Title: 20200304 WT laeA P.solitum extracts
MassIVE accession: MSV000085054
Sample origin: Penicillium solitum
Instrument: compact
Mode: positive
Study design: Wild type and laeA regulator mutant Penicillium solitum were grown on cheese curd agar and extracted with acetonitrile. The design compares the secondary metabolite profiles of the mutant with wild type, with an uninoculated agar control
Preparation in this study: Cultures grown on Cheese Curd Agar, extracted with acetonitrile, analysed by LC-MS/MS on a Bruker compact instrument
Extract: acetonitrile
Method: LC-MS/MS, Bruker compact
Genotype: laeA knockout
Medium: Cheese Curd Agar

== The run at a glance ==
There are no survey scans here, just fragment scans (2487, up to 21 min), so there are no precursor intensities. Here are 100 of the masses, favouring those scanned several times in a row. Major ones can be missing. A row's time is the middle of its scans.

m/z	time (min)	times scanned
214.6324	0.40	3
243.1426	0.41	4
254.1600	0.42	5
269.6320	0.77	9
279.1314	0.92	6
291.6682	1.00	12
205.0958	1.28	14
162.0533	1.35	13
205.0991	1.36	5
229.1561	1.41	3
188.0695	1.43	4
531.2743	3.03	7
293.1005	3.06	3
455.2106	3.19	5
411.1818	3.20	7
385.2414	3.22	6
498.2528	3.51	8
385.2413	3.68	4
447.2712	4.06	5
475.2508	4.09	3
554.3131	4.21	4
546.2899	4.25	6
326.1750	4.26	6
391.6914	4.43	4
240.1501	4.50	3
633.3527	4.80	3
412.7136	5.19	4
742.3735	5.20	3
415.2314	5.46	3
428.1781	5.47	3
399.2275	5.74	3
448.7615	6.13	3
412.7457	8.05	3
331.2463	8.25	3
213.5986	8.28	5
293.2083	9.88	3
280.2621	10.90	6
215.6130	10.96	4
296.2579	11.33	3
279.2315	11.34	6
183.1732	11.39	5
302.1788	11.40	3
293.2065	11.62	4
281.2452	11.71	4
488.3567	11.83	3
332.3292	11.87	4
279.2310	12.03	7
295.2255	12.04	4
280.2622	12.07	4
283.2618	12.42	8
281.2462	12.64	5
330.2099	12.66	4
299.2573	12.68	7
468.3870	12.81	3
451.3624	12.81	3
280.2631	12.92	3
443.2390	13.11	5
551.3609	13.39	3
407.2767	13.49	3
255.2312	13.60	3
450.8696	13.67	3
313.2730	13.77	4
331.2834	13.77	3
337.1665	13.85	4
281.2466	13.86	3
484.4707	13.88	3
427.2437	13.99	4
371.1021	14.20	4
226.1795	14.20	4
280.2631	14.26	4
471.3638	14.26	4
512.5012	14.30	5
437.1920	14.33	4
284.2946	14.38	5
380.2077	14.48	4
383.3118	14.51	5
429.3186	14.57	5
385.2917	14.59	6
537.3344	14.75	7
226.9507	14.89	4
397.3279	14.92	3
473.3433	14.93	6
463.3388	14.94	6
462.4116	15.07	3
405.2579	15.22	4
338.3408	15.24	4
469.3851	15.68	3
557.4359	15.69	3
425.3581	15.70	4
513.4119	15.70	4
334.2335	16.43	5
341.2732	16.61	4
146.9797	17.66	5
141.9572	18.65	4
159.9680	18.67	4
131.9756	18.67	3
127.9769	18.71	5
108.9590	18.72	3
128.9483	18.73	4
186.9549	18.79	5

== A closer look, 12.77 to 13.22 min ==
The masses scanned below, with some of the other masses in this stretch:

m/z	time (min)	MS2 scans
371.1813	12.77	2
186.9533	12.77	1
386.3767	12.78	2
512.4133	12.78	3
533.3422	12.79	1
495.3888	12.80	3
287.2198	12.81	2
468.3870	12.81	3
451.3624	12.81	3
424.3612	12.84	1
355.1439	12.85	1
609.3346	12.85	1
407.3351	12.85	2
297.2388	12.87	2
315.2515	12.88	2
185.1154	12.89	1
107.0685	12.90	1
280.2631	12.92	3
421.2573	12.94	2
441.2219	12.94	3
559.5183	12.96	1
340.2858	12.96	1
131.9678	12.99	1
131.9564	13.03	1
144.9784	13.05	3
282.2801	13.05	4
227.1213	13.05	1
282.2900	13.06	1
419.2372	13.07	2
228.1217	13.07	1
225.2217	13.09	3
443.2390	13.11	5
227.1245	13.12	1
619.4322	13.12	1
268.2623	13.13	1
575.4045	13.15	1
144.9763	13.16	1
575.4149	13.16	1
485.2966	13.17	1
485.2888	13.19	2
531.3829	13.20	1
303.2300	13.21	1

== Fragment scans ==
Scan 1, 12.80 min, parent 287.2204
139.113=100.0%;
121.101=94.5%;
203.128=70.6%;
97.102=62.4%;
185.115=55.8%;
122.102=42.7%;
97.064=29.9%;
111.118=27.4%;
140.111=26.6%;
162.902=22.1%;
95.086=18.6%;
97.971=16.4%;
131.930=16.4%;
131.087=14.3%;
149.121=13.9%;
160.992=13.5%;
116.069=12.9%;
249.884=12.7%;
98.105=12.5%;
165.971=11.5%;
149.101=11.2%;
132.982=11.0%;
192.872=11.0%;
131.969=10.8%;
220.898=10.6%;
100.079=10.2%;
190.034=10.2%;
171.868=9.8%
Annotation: Ion C16H31O4+, likely [M+H]+ of C16H30O4; structure open. Class: Fatty Acyls.
Fragment ions:
203.128 = C10H19O4+ (C6H12 lost)
139.113 = C9H15O+
131.087 = C10H11+
121.101 = C9H13+
111.118 = C8H15+
97.102 = C7H13+
97.064 = C6H9O+
95.086 = C7H11+

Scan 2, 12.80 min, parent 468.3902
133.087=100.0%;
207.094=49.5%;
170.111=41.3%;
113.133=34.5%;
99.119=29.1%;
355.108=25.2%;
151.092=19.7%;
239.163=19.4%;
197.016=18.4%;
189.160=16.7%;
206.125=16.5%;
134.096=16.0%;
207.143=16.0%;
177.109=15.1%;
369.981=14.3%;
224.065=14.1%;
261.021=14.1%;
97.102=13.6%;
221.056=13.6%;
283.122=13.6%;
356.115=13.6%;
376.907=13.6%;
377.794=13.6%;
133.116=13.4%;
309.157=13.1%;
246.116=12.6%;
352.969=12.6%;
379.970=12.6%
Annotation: Tentative composition C24H54NO7+. This scan alone may not settle the call. Much of the strong signal is not assigned to this ion.

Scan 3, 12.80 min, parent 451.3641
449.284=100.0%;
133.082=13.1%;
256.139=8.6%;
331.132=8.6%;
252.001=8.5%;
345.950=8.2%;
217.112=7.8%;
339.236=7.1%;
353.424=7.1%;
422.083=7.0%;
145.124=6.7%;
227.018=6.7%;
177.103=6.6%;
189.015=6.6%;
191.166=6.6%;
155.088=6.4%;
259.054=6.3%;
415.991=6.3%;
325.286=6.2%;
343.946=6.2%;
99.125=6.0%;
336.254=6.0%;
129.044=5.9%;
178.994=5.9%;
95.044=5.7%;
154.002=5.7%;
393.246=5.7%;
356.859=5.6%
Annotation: Tentative composition C24H51O7+. This ion alone may not settle the call. Much of the strong signal is not assigned to this ion.

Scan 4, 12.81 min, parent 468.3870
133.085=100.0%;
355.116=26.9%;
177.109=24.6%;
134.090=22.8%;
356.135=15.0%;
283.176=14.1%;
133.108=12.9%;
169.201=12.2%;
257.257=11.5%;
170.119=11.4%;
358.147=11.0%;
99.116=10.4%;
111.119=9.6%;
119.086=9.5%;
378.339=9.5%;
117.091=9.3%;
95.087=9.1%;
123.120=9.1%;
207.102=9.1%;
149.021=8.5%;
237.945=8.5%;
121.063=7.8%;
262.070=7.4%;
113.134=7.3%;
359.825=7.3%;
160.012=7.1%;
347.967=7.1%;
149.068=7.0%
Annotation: Tentative composition C24H54NO7+.
Fragment ions:
378.339 = C24H44NO2+
283.176 = C12H27O7+
170.119 = C9H16NO2+
119.086 = C9H11+
117.091 = C6H13O2+
113.134 = C8H17+
111.119 = C8H15+
99.116 = C7H15+
95.087 = C7H11+
Candidates for C24H50O7 [M+NH4]+, with the chance of each:
Hexaethylene glycol monododecyl ether, CCCCCCCCCCCCOCCOCCOCCOCCOCCOCCO 0.39
none of these 0.61

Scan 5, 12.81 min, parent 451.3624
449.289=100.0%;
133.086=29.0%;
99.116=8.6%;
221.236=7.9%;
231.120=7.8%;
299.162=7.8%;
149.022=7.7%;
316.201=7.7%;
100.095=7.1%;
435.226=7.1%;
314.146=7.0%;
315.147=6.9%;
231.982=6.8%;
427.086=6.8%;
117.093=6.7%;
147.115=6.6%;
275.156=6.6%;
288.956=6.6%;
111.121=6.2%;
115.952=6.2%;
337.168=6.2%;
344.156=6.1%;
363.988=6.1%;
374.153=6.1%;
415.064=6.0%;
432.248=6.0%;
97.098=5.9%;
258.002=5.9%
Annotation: Tentative composition C24H51O7+. This ion alone may not settle the call. Much of the strong signal is not assigned to this ion.

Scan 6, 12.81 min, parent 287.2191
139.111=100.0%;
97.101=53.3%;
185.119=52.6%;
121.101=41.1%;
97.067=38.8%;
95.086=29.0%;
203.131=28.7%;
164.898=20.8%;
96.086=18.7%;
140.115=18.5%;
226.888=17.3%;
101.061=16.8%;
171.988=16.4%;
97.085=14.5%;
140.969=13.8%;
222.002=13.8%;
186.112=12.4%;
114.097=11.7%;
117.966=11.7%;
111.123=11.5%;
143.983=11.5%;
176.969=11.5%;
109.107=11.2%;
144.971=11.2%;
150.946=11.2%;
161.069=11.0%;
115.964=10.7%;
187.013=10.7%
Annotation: Tentative composition C16H31O4+. This scan alone may not settle the call. Much of the strong signal is not assigned to this ion.

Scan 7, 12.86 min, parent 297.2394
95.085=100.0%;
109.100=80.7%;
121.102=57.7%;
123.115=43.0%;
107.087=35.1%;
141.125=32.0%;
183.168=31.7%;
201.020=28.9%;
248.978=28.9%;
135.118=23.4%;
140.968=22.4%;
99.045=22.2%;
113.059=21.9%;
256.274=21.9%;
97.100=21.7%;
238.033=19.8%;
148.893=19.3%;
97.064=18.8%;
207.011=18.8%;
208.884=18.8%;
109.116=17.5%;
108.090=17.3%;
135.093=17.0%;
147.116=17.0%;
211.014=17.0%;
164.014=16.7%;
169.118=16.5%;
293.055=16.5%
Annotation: Tentative composition C18H33O3+. Much of the strong signal is not assigned to this ion.

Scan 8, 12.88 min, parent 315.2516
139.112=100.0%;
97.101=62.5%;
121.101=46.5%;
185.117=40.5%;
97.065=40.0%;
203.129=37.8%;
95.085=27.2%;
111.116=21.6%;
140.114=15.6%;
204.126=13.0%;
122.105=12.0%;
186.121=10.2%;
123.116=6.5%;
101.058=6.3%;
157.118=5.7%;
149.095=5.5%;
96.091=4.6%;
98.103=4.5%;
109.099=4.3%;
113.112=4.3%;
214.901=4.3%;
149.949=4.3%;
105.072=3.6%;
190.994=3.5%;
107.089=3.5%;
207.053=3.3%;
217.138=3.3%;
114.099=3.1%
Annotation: Tentatively Dibutyl sebacate, CCCCOC(=O)CCCCCCCCC(=O)OCCCC (C18H34O4, [M+H]+). Class: Fatty Acyls.
Fragment ions:
203.129 = C10H19O4+
185.117 = C10H17O3+
149.095 = C10H13O+
139.112 = C9H15O+
123.116 = C9H15+
121.101 = C9H13+
111.116 = C8H15+
97.101 = C7H13+
97.065 = C6H9O+
95.085 = C7H11+
Candidates for C18H34O4 [M+H]+, with the chance of each:
Dibutyl sebacate, CCCCOC(=O)CCCCCCCCC(=O)OCCCC 0.61
10-octoxy-10-oxodecanoic acid, CCCCCCCCOC(=O)CCCCCCCCC(=O)O 0.03
none of these 0.36

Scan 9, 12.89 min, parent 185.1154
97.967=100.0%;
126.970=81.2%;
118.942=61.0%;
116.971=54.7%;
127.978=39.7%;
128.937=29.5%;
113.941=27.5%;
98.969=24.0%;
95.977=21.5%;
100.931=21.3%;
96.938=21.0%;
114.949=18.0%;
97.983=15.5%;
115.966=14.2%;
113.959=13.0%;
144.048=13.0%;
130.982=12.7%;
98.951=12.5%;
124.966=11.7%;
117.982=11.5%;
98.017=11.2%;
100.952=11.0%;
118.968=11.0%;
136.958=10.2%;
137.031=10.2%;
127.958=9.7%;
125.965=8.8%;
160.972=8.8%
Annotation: Tentative composition C10H17O3+. Possibly formed in the source. Much of the strong signal is not assigned to this ion.

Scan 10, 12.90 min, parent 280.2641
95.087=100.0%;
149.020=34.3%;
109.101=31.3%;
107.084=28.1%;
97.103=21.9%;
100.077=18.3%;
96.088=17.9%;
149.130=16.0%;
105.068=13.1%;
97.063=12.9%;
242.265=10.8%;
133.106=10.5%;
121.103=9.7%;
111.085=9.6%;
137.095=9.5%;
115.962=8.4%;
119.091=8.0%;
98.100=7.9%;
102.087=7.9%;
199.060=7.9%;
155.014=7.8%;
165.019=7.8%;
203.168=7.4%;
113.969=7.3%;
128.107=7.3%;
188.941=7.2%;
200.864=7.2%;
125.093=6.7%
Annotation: Tentative composition C18H34NO+.
Fragment ions:
137.095 = C9H13O+
128.107 = C7H14NO+
109.101 = C8H13+
107.084 = C8H11+
100.077 = C5H10NO+
97.063 = C6H9O+
95.087 = C7H11+

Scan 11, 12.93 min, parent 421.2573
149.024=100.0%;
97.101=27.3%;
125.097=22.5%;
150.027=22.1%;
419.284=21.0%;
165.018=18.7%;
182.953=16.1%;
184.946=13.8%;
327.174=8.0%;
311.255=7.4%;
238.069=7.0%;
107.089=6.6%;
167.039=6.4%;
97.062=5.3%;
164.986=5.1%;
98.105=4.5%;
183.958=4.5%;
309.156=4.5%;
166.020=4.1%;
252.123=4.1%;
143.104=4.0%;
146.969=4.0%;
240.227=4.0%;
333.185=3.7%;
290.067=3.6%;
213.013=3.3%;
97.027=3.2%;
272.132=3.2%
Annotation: Tentative composition C24H37O6+.
Fragment ions:
165.018 = C8H5O4+
149.024 = C8H5O3+
125.097 = C8H13O+
97.101 = C7H13+

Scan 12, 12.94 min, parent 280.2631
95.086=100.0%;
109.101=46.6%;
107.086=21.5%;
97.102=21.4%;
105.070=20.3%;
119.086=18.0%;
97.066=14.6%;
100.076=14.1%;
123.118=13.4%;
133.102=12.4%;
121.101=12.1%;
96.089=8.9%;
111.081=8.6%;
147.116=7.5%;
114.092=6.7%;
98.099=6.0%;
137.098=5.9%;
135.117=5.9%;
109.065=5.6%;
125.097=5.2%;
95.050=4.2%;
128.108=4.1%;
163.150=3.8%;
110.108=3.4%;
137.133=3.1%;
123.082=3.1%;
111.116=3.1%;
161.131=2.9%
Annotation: Tentative composition C18H34NO+. This scan alone may not settle the call.
Fragment ions:
147.116 = C11H15+
135.117 = C10H15+
133.102 = C10H13+
128.108 = C7H14NO+
125.097 = C8H13O+
123.118 = C9H15+
121.101 = C9H13+
119.086 = C9H11+
114.092 = C6H12NO+
111.081 = C7H11O+
109.101 = C8H13+
109.065 = C7H9O+
107.086 = C8H11+
105.070 = C8H9+
100.076 = C5H10NO+
97.102 = C7H13+
97.066 = C6H9O+
95.086 = C7H11+
95.050 = C6H7O+

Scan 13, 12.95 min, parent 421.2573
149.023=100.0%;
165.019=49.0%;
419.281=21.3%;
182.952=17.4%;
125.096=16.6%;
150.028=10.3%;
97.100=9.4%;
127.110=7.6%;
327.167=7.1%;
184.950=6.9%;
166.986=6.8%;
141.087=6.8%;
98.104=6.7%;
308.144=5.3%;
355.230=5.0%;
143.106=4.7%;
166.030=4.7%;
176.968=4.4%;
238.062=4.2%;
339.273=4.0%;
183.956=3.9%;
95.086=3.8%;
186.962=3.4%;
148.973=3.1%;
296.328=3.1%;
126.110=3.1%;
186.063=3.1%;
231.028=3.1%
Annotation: Tentative composition C24H37O6+.
Fragment ions:
355.230 = C23H31O3+
165.019 = C8H5O4+
149.023 = C8H5O3+
143.106 = C8H15O2+
125.096 = C8H13O+
97.100 = C7H13+

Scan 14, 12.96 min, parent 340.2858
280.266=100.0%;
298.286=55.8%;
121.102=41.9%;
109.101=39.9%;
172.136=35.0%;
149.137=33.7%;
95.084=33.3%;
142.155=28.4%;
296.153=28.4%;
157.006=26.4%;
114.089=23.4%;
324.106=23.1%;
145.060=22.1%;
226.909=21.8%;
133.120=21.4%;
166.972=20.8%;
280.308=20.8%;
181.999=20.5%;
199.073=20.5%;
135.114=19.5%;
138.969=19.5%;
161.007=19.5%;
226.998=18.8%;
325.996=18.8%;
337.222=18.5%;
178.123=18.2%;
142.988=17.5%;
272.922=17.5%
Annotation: Tentative composition C20H38NO3+. Much of the strong signal is not assigned to this ion.

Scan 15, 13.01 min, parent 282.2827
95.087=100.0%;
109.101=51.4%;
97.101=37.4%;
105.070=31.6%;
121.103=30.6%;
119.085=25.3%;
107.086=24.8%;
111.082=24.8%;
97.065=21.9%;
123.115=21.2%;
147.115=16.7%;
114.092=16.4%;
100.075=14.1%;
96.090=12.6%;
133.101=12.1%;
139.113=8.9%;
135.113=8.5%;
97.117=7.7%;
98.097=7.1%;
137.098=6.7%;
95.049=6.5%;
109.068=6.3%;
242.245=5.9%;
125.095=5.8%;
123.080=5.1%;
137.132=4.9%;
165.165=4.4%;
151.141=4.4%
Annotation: Tentatively the lipid FA 18:1 amide (C18H35NO, [M+H]+).
Fragment ions:
242.245 = C15H32NO+ (C3H4 lost)
165.165 = C12H21+
147.115 = C11H15+
139.113 = C9H15O+
137.132 = C10H17+
133.101 = C10H13+
125.095 = C8H13O+
123.115 = C9H15+
123.080 = C8H11O+
121.103 = C9H13+
119.085 = C9H11+
114.092 = C6H12NO+
111.082 = C7H11O+
109.101 = C8H13+
107.086 = C8H11+
105.070 = C8H9+
100.075 = C5H10NO+
98.097 = C6H12N+
97.101 = C7H13+
97.065 = C6H9O+
95.087 = C7H11+
95.049 = C6H7O+

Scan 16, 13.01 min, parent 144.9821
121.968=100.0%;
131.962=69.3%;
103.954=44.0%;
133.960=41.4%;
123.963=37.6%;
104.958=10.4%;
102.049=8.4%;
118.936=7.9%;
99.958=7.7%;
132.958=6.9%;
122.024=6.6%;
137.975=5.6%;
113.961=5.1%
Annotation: Likely inorganic or metal-containing ion.

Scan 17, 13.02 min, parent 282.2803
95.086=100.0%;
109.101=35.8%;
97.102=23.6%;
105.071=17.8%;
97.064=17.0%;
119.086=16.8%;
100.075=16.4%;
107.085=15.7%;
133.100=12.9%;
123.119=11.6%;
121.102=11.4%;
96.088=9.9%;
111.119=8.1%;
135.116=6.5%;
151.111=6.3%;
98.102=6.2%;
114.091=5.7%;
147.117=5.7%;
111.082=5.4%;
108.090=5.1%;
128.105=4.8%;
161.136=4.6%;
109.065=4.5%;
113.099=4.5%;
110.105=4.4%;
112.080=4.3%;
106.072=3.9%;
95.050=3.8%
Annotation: Tentatively the lipid FA 18:1 amide (C18H35NO, [M+H]+).
Fragment ions:
151.111 = C10H15O+
147.117 = C11H15+
135.116 = C10H15+
133.100 = C10H13+
128.105 = C7H14NO+
121.102 = C9H13+
119.086 = C9H11+
114.091 = C6H12NO+
111.119 = C8H15+
109.101 = C8H13+
109.065 = C7H9O+
107.085 = C8H11+
105.071 = C8H9+
100.075 = C5H10NO+
97.102 = C7H13+
97.064 = C6H9O+
95.086 = C7H11+

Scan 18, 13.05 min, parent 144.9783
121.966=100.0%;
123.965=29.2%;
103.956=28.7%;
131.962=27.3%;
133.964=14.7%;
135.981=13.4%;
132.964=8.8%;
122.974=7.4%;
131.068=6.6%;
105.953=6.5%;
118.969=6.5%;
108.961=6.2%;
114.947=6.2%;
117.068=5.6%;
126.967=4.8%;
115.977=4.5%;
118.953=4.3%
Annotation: Likely inorganic or metal-containing ion.

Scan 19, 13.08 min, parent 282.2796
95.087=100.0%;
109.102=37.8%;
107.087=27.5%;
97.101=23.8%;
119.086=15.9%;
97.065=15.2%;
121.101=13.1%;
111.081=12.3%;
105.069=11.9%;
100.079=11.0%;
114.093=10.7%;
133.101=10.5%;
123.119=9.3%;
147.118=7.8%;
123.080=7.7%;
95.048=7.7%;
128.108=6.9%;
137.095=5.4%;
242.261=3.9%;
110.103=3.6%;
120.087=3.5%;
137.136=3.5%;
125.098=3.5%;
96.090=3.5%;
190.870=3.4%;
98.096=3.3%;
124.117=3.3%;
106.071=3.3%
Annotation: Ion C18H36NO+, likely [M+H]+ of C18H35NO; structure open.
Fragment ions:
147.118 = C11H15+
137.095 = C9H13O+
133.101 = C10H13+
128.108 = C7H14NO+
123.080 = C8H11O+
121.101 = C9H13+
119.086 = C9H11+
114.093 = C6H12NO+
111.081 = C7H11O+
109.102 = C8H13+
107.087 = C8H11+
105.069 = C8H9+
97.101 = C7H13+
97.065 = C6H9O+
95.087 = C7H11+
95.048 = C6H7O+

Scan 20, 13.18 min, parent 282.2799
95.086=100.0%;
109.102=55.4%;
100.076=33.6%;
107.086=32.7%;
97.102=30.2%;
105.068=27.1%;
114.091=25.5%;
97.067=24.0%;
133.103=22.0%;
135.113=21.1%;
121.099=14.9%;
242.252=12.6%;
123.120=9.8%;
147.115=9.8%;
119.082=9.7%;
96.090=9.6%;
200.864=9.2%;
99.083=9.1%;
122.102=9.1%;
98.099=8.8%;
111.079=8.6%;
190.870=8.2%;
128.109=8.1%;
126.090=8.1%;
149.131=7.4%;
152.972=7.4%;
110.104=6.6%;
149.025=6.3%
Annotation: Tentatively the lipid FA 18:1 amide (C18H35NO, [M+H]+).
Fragment ions:
149.131 = C11H17+
128.109 = C7H14NO+
126.090 = C7H12NO+
114.091 = C6H12NO+
111.079 = C7H11O+
109.102 = C8H13+
107.086 = C8H11+
105.068 = C8H9+
100.076 = C5H10NO+
97.102 = C7H13+
95.086 = C7H11+

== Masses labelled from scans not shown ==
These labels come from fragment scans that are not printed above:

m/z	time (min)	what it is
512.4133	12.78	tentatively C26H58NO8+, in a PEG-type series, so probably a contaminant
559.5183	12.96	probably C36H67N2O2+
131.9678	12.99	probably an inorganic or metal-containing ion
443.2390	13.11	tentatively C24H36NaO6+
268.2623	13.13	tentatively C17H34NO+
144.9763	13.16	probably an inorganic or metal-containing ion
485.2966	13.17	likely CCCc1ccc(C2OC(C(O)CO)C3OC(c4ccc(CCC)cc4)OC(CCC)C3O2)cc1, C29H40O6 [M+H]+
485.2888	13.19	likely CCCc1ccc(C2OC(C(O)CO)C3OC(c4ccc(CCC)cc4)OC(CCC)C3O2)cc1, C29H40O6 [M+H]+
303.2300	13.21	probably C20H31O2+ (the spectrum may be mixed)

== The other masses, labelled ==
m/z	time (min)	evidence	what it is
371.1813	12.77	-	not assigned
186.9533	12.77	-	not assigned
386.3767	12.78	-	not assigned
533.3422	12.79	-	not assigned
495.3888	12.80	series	probably a PEG-type polymer or detergent, one of a series with steps of C2H4O
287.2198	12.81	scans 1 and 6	probably C16H30O4 [M+H]+
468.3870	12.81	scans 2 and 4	tentatively C24H54NO7+ (the spectrum may be mixed), in a PEG-type series, so probably a contaminant
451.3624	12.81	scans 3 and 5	tentatively C24H51O7+ (the spectrum may be mixed), in a PEG-type series, so probably a contaminant
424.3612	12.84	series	probably a PEG-type polymer or detergent, one of a series with steps of C2H4O
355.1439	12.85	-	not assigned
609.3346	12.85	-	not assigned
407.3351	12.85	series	probably a PEG-type polymer or detergent, one of a series with steps of C2H4O
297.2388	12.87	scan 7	tentatively C18H33O3+ (the spectrum may be mixed)
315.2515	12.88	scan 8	tentatively Dibutyl sebacate, C18H34O4 [M+H]+, usually a lab contaminant
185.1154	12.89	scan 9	tentatively C10H17O3+ (the spectrum may be mixed)
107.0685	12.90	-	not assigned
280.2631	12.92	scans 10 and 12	tentatively C18H34NO+
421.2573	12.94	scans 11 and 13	tentatively C24H37O6+
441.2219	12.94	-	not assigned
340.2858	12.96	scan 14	tentatively C20H38NO3+ (the spectrum may be mixed)
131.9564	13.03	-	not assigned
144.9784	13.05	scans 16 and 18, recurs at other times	probably an inorganic or metal-containing ion (perhaps background, or a peak's tail)
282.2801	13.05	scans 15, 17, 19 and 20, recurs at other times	tentatively FA 18:1 amide, C18H35NO [M+H]+, usually a lab contaminant (perhaps background, or a peak's tail)
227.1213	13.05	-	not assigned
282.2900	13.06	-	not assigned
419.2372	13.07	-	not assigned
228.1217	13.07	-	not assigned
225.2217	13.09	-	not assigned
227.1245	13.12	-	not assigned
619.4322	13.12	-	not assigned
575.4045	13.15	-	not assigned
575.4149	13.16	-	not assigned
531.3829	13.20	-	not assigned